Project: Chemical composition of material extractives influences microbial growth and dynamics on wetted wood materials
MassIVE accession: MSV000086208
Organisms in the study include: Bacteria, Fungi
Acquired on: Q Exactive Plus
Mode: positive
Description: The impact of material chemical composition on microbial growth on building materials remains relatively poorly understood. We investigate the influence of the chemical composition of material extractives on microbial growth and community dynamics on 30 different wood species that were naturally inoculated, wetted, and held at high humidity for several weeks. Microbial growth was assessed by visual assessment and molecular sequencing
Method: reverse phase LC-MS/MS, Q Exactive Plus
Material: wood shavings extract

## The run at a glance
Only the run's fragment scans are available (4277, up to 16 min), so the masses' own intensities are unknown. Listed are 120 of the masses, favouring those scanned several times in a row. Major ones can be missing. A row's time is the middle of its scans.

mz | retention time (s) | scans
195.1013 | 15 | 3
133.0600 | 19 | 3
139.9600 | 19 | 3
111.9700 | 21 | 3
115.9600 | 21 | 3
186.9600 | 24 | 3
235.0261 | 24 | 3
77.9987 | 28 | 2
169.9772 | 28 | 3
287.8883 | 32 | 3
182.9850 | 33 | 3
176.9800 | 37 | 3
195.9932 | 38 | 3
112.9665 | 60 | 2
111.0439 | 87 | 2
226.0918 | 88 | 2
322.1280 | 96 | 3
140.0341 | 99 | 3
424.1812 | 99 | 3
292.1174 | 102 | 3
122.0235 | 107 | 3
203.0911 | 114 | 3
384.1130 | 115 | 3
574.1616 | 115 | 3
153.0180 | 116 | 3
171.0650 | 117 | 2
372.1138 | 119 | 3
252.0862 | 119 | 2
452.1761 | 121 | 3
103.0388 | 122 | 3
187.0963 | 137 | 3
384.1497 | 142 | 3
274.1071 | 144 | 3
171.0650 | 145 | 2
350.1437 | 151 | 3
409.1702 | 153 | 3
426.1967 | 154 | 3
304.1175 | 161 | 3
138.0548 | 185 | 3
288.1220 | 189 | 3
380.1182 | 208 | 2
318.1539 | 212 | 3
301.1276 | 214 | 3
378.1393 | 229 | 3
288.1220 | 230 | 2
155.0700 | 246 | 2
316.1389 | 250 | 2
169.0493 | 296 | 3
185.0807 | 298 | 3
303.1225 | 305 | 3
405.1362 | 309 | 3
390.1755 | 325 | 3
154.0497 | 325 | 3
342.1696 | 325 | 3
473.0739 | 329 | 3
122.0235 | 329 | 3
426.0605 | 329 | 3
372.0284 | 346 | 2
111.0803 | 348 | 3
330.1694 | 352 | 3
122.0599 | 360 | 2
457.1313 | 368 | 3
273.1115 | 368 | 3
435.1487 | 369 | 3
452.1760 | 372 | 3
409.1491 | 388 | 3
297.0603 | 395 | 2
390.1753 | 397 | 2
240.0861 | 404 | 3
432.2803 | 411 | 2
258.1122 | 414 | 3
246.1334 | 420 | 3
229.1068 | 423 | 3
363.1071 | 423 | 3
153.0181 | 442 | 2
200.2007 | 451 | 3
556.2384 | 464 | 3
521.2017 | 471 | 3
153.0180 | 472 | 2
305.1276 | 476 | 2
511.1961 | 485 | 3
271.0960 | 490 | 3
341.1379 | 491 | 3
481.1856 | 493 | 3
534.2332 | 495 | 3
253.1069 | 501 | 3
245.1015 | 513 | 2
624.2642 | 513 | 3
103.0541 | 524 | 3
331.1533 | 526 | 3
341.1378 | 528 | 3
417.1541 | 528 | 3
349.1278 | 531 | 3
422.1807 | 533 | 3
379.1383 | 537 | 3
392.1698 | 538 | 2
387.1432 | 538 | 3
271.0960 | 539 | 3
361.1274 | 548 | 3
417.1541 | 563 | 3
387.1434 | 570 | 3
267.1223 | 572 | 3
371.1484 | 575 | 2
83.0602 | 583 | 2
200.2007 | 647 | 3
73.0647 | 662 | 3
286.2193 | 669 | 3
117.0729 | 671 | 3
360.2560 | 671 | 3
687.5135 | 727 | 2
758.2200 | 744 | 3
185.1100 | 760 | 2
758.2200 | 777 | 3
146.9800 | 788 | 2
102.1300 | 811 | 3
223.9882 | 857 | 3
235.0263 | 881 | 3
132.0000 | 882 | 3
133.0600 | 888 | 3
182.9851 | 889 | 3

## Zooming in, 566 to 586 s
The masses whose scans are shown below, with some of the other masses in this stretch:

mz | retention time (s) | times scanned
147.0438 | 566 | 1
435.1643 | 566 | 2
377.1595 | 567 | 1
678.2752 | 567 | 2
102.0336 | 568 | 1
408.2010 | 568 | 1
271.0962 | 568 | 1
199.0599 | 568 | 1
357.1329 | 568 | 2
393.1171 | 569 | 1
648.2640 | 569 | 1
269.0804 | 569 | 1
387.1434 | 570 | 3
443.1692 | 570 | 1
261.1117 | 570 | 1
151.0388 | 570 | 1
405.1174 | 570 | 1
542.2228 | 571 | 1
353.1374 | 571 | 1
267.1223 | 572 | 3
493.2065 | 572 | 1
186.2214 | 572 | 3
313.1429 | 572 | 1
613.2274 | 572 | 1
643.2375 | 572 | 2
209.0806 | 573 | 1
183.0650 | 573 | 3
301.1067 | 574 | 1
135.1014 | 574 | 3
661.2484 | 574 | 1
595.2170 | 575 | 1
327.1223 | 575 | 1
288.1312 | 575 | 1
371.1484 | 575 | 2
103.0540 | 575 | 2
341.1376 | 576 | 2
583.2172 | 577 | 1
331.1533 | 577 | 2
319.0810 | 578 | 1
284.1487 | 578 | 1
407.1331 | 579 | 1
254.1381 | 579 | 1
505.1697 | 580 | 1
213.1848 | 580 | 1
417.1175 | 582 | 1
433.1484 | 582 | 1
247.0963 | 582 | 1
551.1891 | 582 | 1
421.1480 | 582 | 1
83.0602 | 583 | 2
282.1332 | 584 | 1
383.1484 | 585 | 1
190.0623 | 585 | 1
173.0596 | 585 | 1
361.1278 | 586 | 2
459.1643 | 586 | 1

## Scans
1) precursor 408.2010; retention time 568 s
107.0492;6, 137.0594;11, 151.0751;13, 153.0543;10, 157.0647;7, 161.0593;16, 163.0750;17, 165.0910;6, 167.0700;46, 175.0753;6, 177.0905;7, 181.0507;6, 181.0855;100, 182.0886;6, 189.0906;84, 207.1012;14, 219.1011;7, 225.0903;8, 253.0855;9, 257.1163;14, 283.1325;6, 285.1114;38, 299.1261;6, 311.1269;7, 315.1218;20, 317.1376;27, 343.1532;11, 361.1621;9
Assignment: Likely formula C21H26O7 ([M+NH4]+, ion C21H30NO7+).
Peak formulas, by exact mass: m/z 343.1532 C20H23O5+; m/z 317.1376 C18H21O5+ (C3H9NO2 lost); m/z 315.1218 C18H19O5+; m/z 311.1269 C19H19O4+; m/z 283.1325 C18H19O3+; m/z 257.1163 C16H17O3+; m/z 219.1011 C13H15O3+; m/z 207.1012 C12H15O3+; m/z 189.0906 C12H13O2+; m/z 181.0855 C10H13O3+; m/z 177.0905 C11H13O2+; m/z 175.0753 C11H11O2+; m/z 167.0700 C9H11O3+; m/z 165.0910 C10H13O2+; m/z 163.0750 C10H11O2+; m/z 161.0593 C10H9O2+; m/z 157.0647 C11H9O+; m/z 153.0543 C8H9O3+; m/z 151.0751 C9H11O2+; m/z 137.0594 C8H9O2+; m/z 107.0492 C7H7O+

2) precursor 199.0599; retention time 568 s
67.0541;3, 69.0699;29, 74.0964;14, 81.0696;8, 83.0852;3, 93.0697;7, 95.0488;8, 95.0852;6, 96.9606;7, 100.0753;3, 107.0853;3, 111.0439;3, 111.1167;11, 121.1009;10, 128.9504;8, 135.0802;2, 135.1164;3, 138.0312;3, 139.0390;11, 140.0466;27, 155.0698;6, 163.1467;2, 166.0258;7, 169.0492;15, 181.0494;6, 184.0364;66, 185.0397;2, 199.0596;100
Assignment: Likely formula C9H10O5 ([M+H]+, ion C9H11O5+).
Peak formulas, by exact mass: m/z 199.0596 C9H11O5+ precursor; m/z 184.0364 C8H8O5+•; m/z 181.0494 C9H9O4+ (H2O lost); m/z 169.0492 C8H9O4+ (CH2O lost); m/z 166.0258 C8H6O4+•; m/z 155.0698 C8H11O3+ (CO2 lost); m/z 140.0466 C7H8O3+•; m/z 139.0390 C7H7O3+ (C2H4O2 lost); m/z 111.0439 C6H7O2+ (C3H4O3 lost); m/z 95.0488 C6H7O+; m/z 93.0697 C7H9+; m/z 83.0852 C6H11+; m/z 81.0696 C6H9+; m/z 69.0699 C5H9+; m/z 67.0541 C5H7+
Chance of each structure for C9H10O5 [M+H]+: 3-Hydroxy-4,5-dimethoxybenzoic acid, COc1cc(C(=O)O)cc(O)c1OC, p=20%; Syringic acid, COc1cc(C(=O)O)cc(OC)c1O, p=13%; something else, p=67%

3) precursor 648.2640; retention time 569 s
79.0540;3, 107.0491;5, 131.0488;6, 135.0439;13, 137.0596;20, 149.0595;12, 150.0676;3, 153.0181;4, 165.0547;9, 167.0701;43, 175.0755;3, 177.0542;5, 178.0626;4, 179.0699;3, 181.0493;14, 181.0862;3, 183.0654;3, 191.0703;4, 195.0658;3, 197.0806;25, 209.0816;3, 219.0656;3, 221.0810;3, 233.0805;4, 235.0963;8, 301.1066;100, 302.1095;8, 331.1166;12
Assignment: Likely formula C32H38O13 ([M+NH4]+, ion C32H42NO13+).
Peak formulas, by exact mass: m/z 331.1166 C18H19O6+; m/z 301.1066 C17H17O5+; m/z 235.0963 C13H15O4+; m/z 233.0805 C13H13O4+; m/z 197.0806 C10H13O4+; m/z 181.0493 C9H9O4+; m/z 177.0542 C10H9O3+; m/z 167.0701 C9H11O3+; m/z 165.0547 C9H9O3+; m/z 149.0595 C9H9O2+; m/z 137.0596 C8H9O2+; m/z 135.0439 C8H7O2+; m/z 131.0488 C9H7O+; m/z 107.0491 C7H7O+

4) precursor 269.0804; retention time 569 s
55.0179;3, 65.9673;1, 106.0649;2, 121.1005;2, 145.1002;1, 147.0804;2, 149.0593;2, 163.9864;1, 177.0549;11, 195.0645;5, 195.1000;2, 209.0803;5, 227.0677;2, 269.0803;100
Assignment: The ion is C16H13O4+.

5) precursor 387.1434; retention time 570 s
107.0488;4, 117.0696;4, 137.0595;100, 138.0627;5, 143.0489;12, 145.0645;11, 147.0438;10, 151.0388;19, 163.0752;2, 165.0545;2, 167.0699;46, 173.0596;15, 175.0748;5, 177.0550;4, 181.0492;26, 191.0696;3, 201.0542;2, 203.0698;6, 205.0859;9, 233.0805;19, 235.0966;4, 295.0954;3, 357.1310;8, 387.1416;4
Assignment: The ion is C21H23O7+.
Peak formulas, by exact mass: m/z 387.1416 C21H23O7+ precursor; m/z 233.0805 C13H13O4+; m/z 205.0859 C12H13O3+; m/z 203.0698 C12H11O3+; m/z 181.0492 C9H9O4+; m/z 177.0550 C10H9O3+; m/z 175.0748 C11H11O2+; m/z 173.0596 C11H9O2+; m/z 167.0699 C9H11O3+; m/z 151.0388 C8H7O3+; m/z 147.0438 C9H7O2+; m/z 145.0645 C10H9O+; m/z 143.0489 C10H7O+; m/z 137.0595 C8H9O2+

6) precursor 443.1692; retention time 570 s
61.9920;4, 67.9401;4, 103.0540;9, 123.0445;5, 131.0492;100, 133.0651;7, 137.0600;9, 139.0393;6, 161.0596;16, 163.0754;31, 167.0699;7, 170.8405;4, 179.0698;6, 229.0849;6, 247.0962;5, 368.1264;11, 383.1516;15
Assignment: Ion formula probably C24H27O8+.
Peak formulas, by exact mass: m/z 247.0962 C14H15O4+; m/z 229.0849 C14H13O3+; m/z 179.0698 C10H11O3+; m/z 167.0699 C9H11O3+; m/z 163.0754 C10H11O2+; m/z 161.0596 C10H9O2+; m/z 139.0393 C7H7O3+; m/z 137.0600 C8H9O2+; m/z 133.0651 C9H9O+; m/z 131.0492 C9H7O+; m/z 123.0445 C7H7O2+; m/z 103.0540 C8H7+

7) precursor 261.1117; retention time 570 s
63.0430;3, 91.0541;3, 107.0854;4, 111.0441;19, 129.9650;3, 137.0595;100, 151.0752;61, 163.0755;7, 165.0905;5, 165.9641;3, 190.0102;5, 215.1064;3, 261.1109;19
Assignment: The ion is C15H17O4+.
Peak formulas, by exact mass: m/z 261.1109 C15H17O4+ precursor; m/z 165.0905 C10H13O2+ (C5H4O2 lost); m/z 163.0755 C10H11O2+ (C5H6O2 lost); m/z 151.0752 C9H11O2+; m/z 137.0595 C8H9O2+; m/z 111.0441 C6H7O2+

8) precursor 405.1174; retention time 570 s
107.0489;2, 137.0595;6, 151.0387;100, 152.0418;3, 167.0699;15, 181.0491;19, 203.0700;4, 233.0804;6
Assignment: Likely formula C20H20O9 ([M+H]+, ion C20H21O9+).
Peak formulas, by exact mass: m/z 233.0804 C13H13O4+; m/z 203.0700 C12H11O3+; m/z 181.0491 C9H9O4+; m/z 167.0699 C9H11O3+; m/z 151.0387 C8H7O3+; m/z 137.0595 C8H9O2+

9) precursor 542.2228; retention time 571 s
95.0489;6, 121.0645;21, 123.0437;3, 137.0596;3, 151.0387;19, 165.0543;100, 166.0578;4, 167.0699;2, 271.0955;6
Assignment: Tentatively Ligstroside, CC=C1C(OC2OC(CO)C(O)C(O)C2O)OC=C(C(=O)OC)C1CC(=O)OCCc1ccc(O)cc1 or a related isomer (C25H32O12, [M+NH4]+). Likely class: Prenol lipids.
Peak formulas, by exact mass: m/z 271.0955 C16H15O4+; m/z 165.0543 C9H9O3+; m/z 151.0387 C8H7O3+; m/z 121.0645 C8H9O+; m/z 95.0489 C6H7O+
Chance of each structure for C25H32O12 [M+NH4]+: Ligstroside, CC=C1C(OC2OC(CO)C(O)C(O)C2O)OC=C(C(=O)OC)C1CC(=O)OCCc1ccc(O)cc1, p=24%; CC=C1C(OC2OC(CO)C(O)C(O)C2O)OC=C(C(=O)OC)C1CC(=O)Oc1ccc(CCO)cc1, p=9%; something else, p=67%

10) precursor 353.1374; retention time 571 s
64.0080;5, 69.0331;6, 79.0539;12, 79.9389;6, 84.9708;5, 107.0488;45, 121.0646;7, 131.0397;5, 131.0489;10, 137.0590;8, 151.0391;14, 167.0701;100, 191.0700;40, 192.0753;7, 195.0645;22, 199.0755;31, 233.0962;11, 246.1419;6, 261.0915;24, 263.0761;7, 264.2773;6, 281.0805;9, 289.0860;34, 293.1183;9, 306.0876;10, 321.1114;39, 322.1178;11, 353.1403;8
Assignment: The ion is C21H21O5+.
Peak formulas, by exact mass: m/z 353.1403 C21H21O5+ precursor; m/z 321.1114 C20H17O4+ (CH4O lost); m/z 289.0860 C19H13O3+; m/z 281.0805 C17H13O4+ (C4H8O lost); m/z 261.0915 C18H13O2+ (C3H8O3 lost); m/z 233.0962 C17H13O+; m/z 199.0755 C13H11O2+; m/z 195.0645 C10H11O4+; m/z 191.0700 C11H11O3+; m/z 167.0701 C9H11O3+; m/z 151.0391 C8H7O3+; m/z 137.0590 C8H9O2+; m/z 131.0489 C9H7O+; m/z 121.0646 C8H9O+; m/z 107.0488 C7H7O+; m/z 79.0539 C6H7+; m/z 69.0331 C4H5O+

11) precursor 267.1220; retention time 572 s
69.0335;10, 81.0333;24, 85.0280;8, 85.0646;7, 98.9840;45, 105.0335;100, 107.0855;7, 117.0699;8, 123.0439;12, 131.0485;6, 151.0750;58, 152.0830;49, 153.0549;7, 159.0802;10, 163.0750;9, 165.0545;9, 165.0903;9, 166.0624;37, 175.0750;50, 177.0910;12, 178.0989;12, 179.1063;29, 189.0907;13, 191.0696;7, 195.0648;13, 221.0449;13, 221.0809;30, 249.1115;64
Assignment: The ion is C14H19O5+.
Peak formulas, by exact mass: m/z 249.1115 C14H17O4+ (H2O lost); m/z 221.0809 C12H13O4+ (C2H6O lost); m/z 195.0648 C10H11O4+ (C4H8O lost); m/z 191.0696 C11H11O3+ (C3H8O2 lost); m/z 189.0907 C12H13O2+ (C2H6O3 lost); m/z 179.1063 C11H15O2+ (C3H4O3 lost); m/z 178.0989 C11H14O2+•; m/z 177.0910 C11H13O2+ (C3H6O3 lost); m/z 175.0750 C11H11O2+ (C3H8O3 lost); m/z 166.0624 C9H10O3+•; m/z 165.0903 C10H13O2+; m/z 165.0545 C9H9O3+; m/z 163.0750 C10H11O2+; m/z 159.0802 C11H11O+; m/z 153.0549 C8H9O3+; m/z 152.0830 C9H12O2+•; m/z 151.0750 C9H11O2+; m/z 131.0485 C9H7O+; m/z 123.0439 C7H7O2+; m/z 117.0699 C9H9+; m/z 107.0855 C8H11+; m/z 105.0335 C7H5O+; m/z 85.0646 C5H9O+; m/z 85.0280 C4H5O2+; m/z 81.0333 C5H5O+; m/z 69.0335 C4H5O+

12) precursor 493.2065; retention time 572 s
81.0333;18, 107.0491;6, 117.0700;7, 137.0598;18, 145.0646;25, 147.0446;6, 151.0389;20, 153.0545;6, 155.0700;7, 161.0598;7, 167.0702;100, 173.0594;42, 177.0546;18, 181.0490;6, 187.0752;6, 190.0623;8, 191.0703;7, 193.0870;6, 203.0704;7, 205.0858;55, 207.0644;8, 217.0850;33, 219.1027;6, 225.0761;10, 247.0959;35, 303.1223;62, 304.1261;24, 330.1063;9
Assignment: Likely formula C25H32O10 ([M+H]+, ion C25H33O10+).
Peak formulas, by exact mass: m/z 303.1223 C17H19O5+; m/z 247.0959 C14H15O4+; m/z 225.0761 C11H13O5+; m/z 217.0850 C13H13O3+; m/z 207.0644 C11H11O4+; m/z 205.0858 C12H13O3+; m/z 203.0704 C12H11O3+; m/z 191.0703 C11H11O3+; m/z 187.0752 C12H11O2+; m/z 181.0490 C9H9O4+; m/z 177.0546 C10H9O3+; m/z 173.0594 C11H9O2+; m/z 167.0702 C9H11O3+; m/z 161.0598 C10H9O2+; m/z 155.0700 C8H11O3+; m/z 153.0545 C8H9O3+; m/z 151.0389 C8H7O3+; m/z 147.0446 C9H7O2+; m/z 145.0646 C10H9O+; m/z 137.0598 C8H9O2+; m/z 117.0700 C9H9+; m/z 107.0491 C7H7O+; m/z 81.0333 C5H5O+

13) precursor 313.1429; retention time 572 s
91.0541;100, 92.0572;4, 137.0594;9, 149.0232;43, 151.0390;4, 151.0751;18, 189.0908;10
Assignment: The ion is C19H21O4+. Likely class: Benzene and substituted derivatives.
Peak formulas, by exact mass: m/z 189.0908 C12H13O2+; m/z 151.0751 C9H11O2+; m/z 151.0390 C8H7O3+; m/z 149.0232 C8H5O3+; m/z 137.0594 C8H9O2+; m/z 91.0541 C7H7+

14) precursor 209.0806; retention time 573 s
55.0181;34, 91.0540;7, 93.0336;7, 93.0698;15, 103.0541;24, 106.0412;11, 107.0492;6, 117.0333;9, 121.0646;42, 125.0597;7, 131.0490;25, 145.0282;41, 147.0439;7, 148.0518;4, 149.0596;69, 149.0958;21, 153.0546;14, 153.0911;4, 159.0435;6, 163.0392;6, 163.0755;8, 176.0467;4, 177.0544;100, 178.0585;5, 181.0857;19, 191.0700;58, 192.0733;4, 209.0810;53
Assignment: [M+H]+ of C11H12O4. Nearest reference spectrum Sinapaldehyde, COc1cc(C=CC=O)cc(OC)c1O; the fit is partial, so an isomer is as likely. (Benzenoids / Phenols).
Peak formulas, by exact mass: m/z 209.0810 C11H13O4+ precursor; m/z 191.0700 C11H11O3+ (H2O lost); m/z 177.0544 C10H9O3+ (CH4O lost); m/z 153.0546 C8H9O3+ (C3H4O lost); m/z 149.0596 C9H9O2+ (C2H4O2 lost); m/z 147.0439 C9H7O2+ (C2H6O2 lost); m/z 145.0282 C9H5O2+; m/z 131.0490 C9H7O+ (C2H6O3 lost); m/z 121.0646 C8H9O+ (C3H4O3 lost); m/z 117.0333 C8H5O+ (C3H8O3 lost); m/z 107.0492 C7H7O+; m/z 103.0541 C8H7+; m/z 93.0698 C7H9+; m/z 91.0540 C7H7+; m/z 55.0181 C3H3O+

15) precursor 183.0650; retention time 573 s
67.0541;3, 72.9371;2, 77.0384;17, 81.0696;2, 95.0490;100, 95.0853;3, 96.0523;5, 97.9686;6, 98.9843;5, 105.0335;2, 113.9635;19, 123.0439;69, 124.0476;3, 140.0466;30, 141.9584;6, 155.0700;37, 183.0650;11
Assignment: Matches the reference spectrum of Syringaldehyde. Formula C9H10O4, ion [M+H]+, structure COc1cc(C=O)cc(OC)c1O. (Benzenoids / Phenols).
Peak formulas, by exact mass: m/z 183.0650 C9H11O4+ precursor; m/z 155.0700 C8H11O3+ (CO lost); m/z 140.0466 C7H8O3+•; m/z 123.0439 C7H7O2+ (C2H4O2 lost); m/z 95.0490 C6H7O+ (C3H4O3 lost); m/z 77.0384 C6H5+ phenyl; m/z 67.0541 C5H7+

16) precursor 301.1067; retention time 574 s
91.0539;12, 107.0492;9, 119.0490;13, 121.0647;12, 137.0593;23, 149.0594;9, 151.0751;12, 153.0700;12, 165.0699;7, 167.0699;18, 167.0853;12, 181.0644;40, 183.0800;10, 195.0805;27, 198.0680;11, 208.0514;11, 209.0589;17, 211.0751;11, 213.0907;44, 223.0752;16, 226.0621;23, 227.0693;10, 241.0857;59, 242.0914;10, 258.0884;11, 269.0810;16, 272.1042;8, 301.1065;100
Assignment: Likely formula C17H16O5 ([M+H]+, ion C17H17O5+).
Peak formulas, by exact mass: m/z 301.1065 C17H17O5+ precursor; m/z 272.1042 C16H16O4+•; m/z 269.0810 C16H13O4+ (CH4O lost); m/z 258.0884 C15H14O4+•; m/z 241.0857 C15H13O3+ (C2H4O2 lost); m/z 227.0693 C14H11O3+ (C3H6O2 lost); m/z 226.0621 C14H10O3+•; m/z 223.0752 C15H11O2+ (C2H6O3 lost); m/z 213.0907 C14H13O2+ (C3H4O3 lost); m/z 211.0751 C14H11O2+ (C3H6O3 lost); m/z 209.0589 C14H9O2+ (C3H8O3 lost); m/z 208.0514 C14H8O2+•; m/z 198.0680 C13H10O2+•; m/z 195.0805 C14H11O+; m/z 183.0800 C13H11O+; m/z 181.0644 C13H9O+; m/z 167.0853 C13H11+; m/z 167.0699 C9H11O3+; m/z 165.0699 C13H9+; m/z 153.0700 C12H9+; m/z 151.0751 C9H11O2+; m/z 149.0594 C9H9O2+; m/z 137.0593 C8H9O2+; m/z 121.0647 C8H9O+; m/z 119.0490 C8H7O+; m/z 107.0492 C7H7O+; m/z 91.0539 C7H7+

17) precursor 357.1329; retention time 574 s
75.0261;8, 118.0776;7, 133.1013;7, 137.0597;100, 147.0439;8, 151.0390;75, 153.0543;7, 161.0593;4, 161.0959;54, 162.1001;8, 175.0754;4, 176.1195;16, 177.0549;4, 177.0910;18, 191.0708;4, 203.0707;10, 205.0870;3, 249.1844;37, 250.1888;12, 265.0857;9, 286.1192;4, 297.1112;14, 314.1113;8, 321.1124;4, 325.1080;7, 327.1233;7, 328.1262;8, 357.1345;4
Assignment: The ion is C20H21O6+.
Peak formulas, by exact mass: m/z 357.1345 C20H21O6+ precursor; m/z 327.1233 C19H19O5+ (CH2O lost); m/z 297.1112 C18H17O4+ (C2H4O2 lost); m/z 265.0857 C17H13O3+ (C3H8O3 lost); m/z 203.0707 C12H11O3+; m/z 191.0708 C11H11O3+; m/z 177.0910 C11H13O2+; m/z 176.1195 C12H16O+•; m/z 175.0754 C11H11O2+; m/z 161.0959 C11H13O+; m/z 153.0543 C8H9O3+; m/z 151.0390 C8H7O3+; m/z 147.0439 C9H7O2+; m/z 137.0597 C8H9O2+; m/z 133.1013 C10H13+

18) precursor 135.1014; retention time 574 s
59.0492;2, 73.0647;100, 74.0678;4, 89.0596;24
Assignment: The ion is C6H15O3+. Likely class: Organooxygen compounds.
Peak formulas, by exact mass: m/z 89.0596 C4H9O2+ (C2H6O lost); m/z 73.0647 C4H9O+ (C2H6O2 lost)

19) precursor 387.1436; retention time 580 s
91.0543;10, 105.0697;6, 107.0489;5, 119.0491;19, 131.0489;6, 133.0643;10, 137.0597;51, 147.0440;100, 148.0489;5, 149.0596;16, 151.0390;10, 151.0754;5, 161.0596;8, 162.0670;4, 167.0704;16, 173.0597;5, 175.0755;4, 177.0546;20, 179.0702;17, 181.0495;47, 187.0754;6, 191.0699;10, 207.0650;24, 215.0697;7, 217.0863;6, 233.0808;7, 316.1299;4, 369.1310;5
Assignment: The ion is C21H23O7+.
Peak formulas, by exact mass: m/z 233.0808 C13H13O4+; m/z 217.0863 C13H13O3+; m/z 215.0697 C13H11O3+; m/z 207.0650 C11H11O4+; m/z 191.0699 C11H11O3+; m/z 187.0754 C12H11O2+; m/z 181.0495 C9H9O4+; m/z 179.0702 C10H11O3+; m/z 177.0546 C10H9O3+; m/z 175.0755 C11H11O2+; m/z 173.0597 C11H9O2+; m/z 167.0704 C9H11O3+; m/z 161.0596 C10H9O2+; m/z 151.0754 C9H11O2+; m/z 151.0390 C8H7O3+; m/z 149.0596 C9H9O2+; m/z 147.0440 C9H7O2+; m/z 137.0597 C8H9O2+; m/z 133.0643 C9H9O+; m/z 131.0489 C9H7O+; m/z 119.0491 C8H7O+; m/z 107.0489 C7H7O+; m/z 105.0697 C8H9+; m/z 91.0543 C7H7+

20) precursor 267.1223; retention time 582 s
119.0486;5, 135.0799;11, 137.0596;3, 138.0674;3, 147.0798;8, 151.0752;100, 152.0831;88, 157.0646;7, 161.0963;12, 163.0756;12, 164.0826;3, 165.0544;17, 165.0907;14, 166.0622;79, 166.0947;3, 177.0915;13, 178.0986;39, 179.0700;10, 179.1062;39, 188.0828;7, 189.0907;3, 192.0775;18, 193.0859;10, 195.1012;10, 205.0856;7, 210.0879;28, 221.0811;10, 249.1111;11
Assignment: The ion is C14H19O5+.
Peak formulas, by exact mass: m/z 249.1111 C14H17O4+ (H2O lost); m/z 221.0811 C12H13O4+ (C2H6O lost); m/z 210.0879 C11H14O4+•; m/z 205.0856 C12H13O3+ (C2H6O2 lost); m/z 195.1012 C11H15O3+ (C3H4O2 lost); m/z 193.0859 C11H13O3+ (C3H6O2 lost); m/z 192.0775 C11H12O3+•; m/z 179.1062 C11H15O2+ (C3H4O3 lost); m/z 179.0700 C10H11O3+ (C4H8O2 lost); m/z 178.0986 C11H14O2+•; m/z 177.0915 C11H13O2+ (C3H6O3 lost); m/z 166.0622 C9H10O3+•; m/z 165.0907 C10H13O2+; m/z 165.0544 C9H9O3+; m/z 163.0756 C10H11O2+; m/z 161.0963 C11H13O+; m/z 157.0646 C11H9O+; m/z 152.0831 C9H12O2+•; m/z 151.0752 C9H11O2+; m/z 147.0798 C10H11O+; m/z 135.0799 C9H11O+; m/z 119.0486 C8H7O+

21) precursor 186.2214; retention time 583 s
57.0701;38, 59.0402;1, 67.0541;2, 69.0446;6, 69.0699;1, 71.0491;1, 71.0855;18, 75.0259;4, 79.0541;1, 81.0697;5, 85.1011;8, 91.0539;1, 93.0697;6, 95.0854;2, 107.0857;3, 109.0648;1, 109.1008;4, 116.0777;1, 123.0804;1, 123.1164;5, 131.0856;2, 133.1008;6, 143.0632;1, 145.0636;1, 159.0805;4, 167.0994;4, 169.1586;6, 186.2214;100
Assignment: The ion is C12H28N+. Likely class: Organonitrogen compounds.
Peak formulas, by exact mass: m/z 186.2214 C12H28N+ precursor; m/z 85.1011 C6H13+; m/z 71.0855 C5H11+; m/z 57.0701 C4H9+

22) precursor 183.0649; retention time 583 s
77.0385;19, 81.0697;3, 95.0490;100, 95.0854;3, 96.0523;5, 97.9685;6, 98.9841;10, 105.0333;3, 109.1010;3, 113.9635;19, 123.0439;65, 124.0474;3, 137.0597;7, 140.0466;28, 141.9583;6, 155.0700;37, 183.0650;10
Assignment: Syringaldehyde, C9H10O4, [M+H]+, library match (level 2). SMILES COc1cc(C=O)cc(OC)c1O. Belongs to Phenols.
Peak formulas, by exact mass: m/z 183.0650 C9H11O4+ precursor; m/z 155.0700 C8H11O3+ (CO lost); m/z 140.0466 C7H8O3+•; m/z 123.0439 C7H7O2+ (C2H4O2 lost); m/z 95.0490 C6H7O+ (C3H4O3 lost); m/z 77.0385 C6H5+ phenyl

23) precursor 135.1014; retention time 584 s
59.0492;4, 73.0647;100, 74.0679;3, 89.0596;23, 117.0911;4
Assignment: The ion is C6H15O3+. Likely class: Organooxygen compounds.
Peak formulas, by exact mass: m/z 89.0596 C4H9O2+ (C2H6O lost); m/z 73.0647 C4H9O+ (C2H6O2 lost)

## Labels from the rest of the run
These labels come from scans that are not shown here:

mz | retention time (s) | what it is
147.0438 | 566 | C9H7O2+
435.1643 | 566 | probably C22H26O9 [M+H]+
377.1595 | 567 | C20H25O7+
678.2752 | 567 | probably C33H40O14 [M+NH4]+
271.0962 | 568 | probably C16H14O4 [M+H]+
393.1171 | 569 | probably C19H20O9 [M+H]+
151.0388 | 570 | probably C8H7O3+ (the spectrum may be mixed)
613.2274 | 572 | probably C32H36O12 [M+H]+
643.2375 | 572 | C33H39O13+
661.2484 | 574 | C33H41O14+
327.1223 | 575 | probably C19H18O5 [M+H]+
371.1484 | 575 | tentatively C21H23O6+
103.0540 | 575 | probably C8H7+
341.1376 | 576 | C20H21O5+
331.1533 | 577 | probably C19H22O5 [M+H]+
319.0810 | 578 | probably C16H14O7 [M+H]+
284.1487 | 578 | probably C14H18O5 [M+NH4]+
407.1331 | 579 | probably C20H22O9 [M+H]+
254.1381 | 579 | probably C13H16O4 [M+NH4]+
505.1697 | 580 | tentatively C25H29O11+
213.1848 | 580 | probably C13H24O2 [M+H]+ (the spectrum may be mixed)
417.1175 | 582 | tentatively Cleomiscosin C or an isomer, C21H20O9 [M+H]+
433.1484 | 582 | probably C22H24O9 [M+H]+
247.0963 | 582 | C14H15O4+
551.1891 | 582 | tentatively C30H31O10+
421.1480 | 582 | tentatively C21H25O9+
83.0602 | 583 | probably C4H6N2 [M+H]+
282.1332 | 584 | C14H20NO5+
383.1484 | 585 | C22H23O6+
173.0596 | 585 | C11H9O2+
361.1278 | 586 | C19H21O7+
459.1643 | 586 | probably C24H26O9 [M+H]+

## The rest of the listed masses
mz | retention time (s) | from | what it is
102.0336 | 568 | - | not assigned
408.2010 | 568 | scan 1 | probably C21H26O7 [M+NH4]+
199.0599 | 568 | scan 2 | probably C9H10O5 [M+H]+
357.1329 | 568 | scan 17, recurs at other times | C20H21O6+ (perhaps background, or a peak's tail)
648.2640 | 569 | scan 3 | probably C32H38O13 [M+NH4]+
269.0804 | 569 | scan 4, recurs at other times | probably C16H13O4+ (perhaps background, or a peak's tail)
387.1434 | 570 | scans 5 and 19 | C21H23O7+
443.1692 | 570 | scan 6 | tentatively C24H27O8+
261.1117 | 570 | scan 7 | C15H17O4+
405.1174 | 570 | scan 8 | probably C20H20O9 [M+H]+
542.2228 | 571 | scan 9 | tentatively Ligstroside or an isomer, C25H32O12 [M+NH4]+
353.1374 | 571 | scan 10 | C21H21O5+
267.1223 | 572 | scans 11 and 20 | C14H19O5+
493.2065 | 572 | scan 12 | probably C25H32O10 [M+H]+
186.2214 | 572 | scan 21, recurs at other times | C12H28N+ (perhaps background, or a peak's tail)
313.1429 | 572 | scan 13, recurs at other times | C19H21O4+ (perhaps background, or a peak's tail)
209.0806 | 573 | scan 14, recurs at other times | tentatively Sinapaldehyde or an isomer, C11H12O4 [M+H]+ (perhaps background, or a peak's tail)
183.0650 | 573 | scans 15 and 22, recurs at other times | putatively Syringaldehyde, C9H10O4 [M+H]+ (perhaps background, or a peak's tail)
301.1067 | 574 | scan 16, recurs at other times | probably C17H16O5 [M+H]+ (perhaps background, or a peak's tail)
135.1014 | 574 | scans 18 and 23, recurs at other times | C6H15O3+ (perhaps background, or a peak's tail)
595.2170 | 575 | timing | probably [M+H-H2O]+ of the molecule that gives 613.2274 (C32H36O12)
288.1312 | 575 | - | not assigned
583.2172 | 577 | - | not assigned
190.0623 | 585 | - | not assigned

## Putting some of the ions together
- At 572 s, 2 masses probably come from one molecule, C32H36O12: 613.2274 [M+H]+ and 595.2170 [M+H-H2O]+.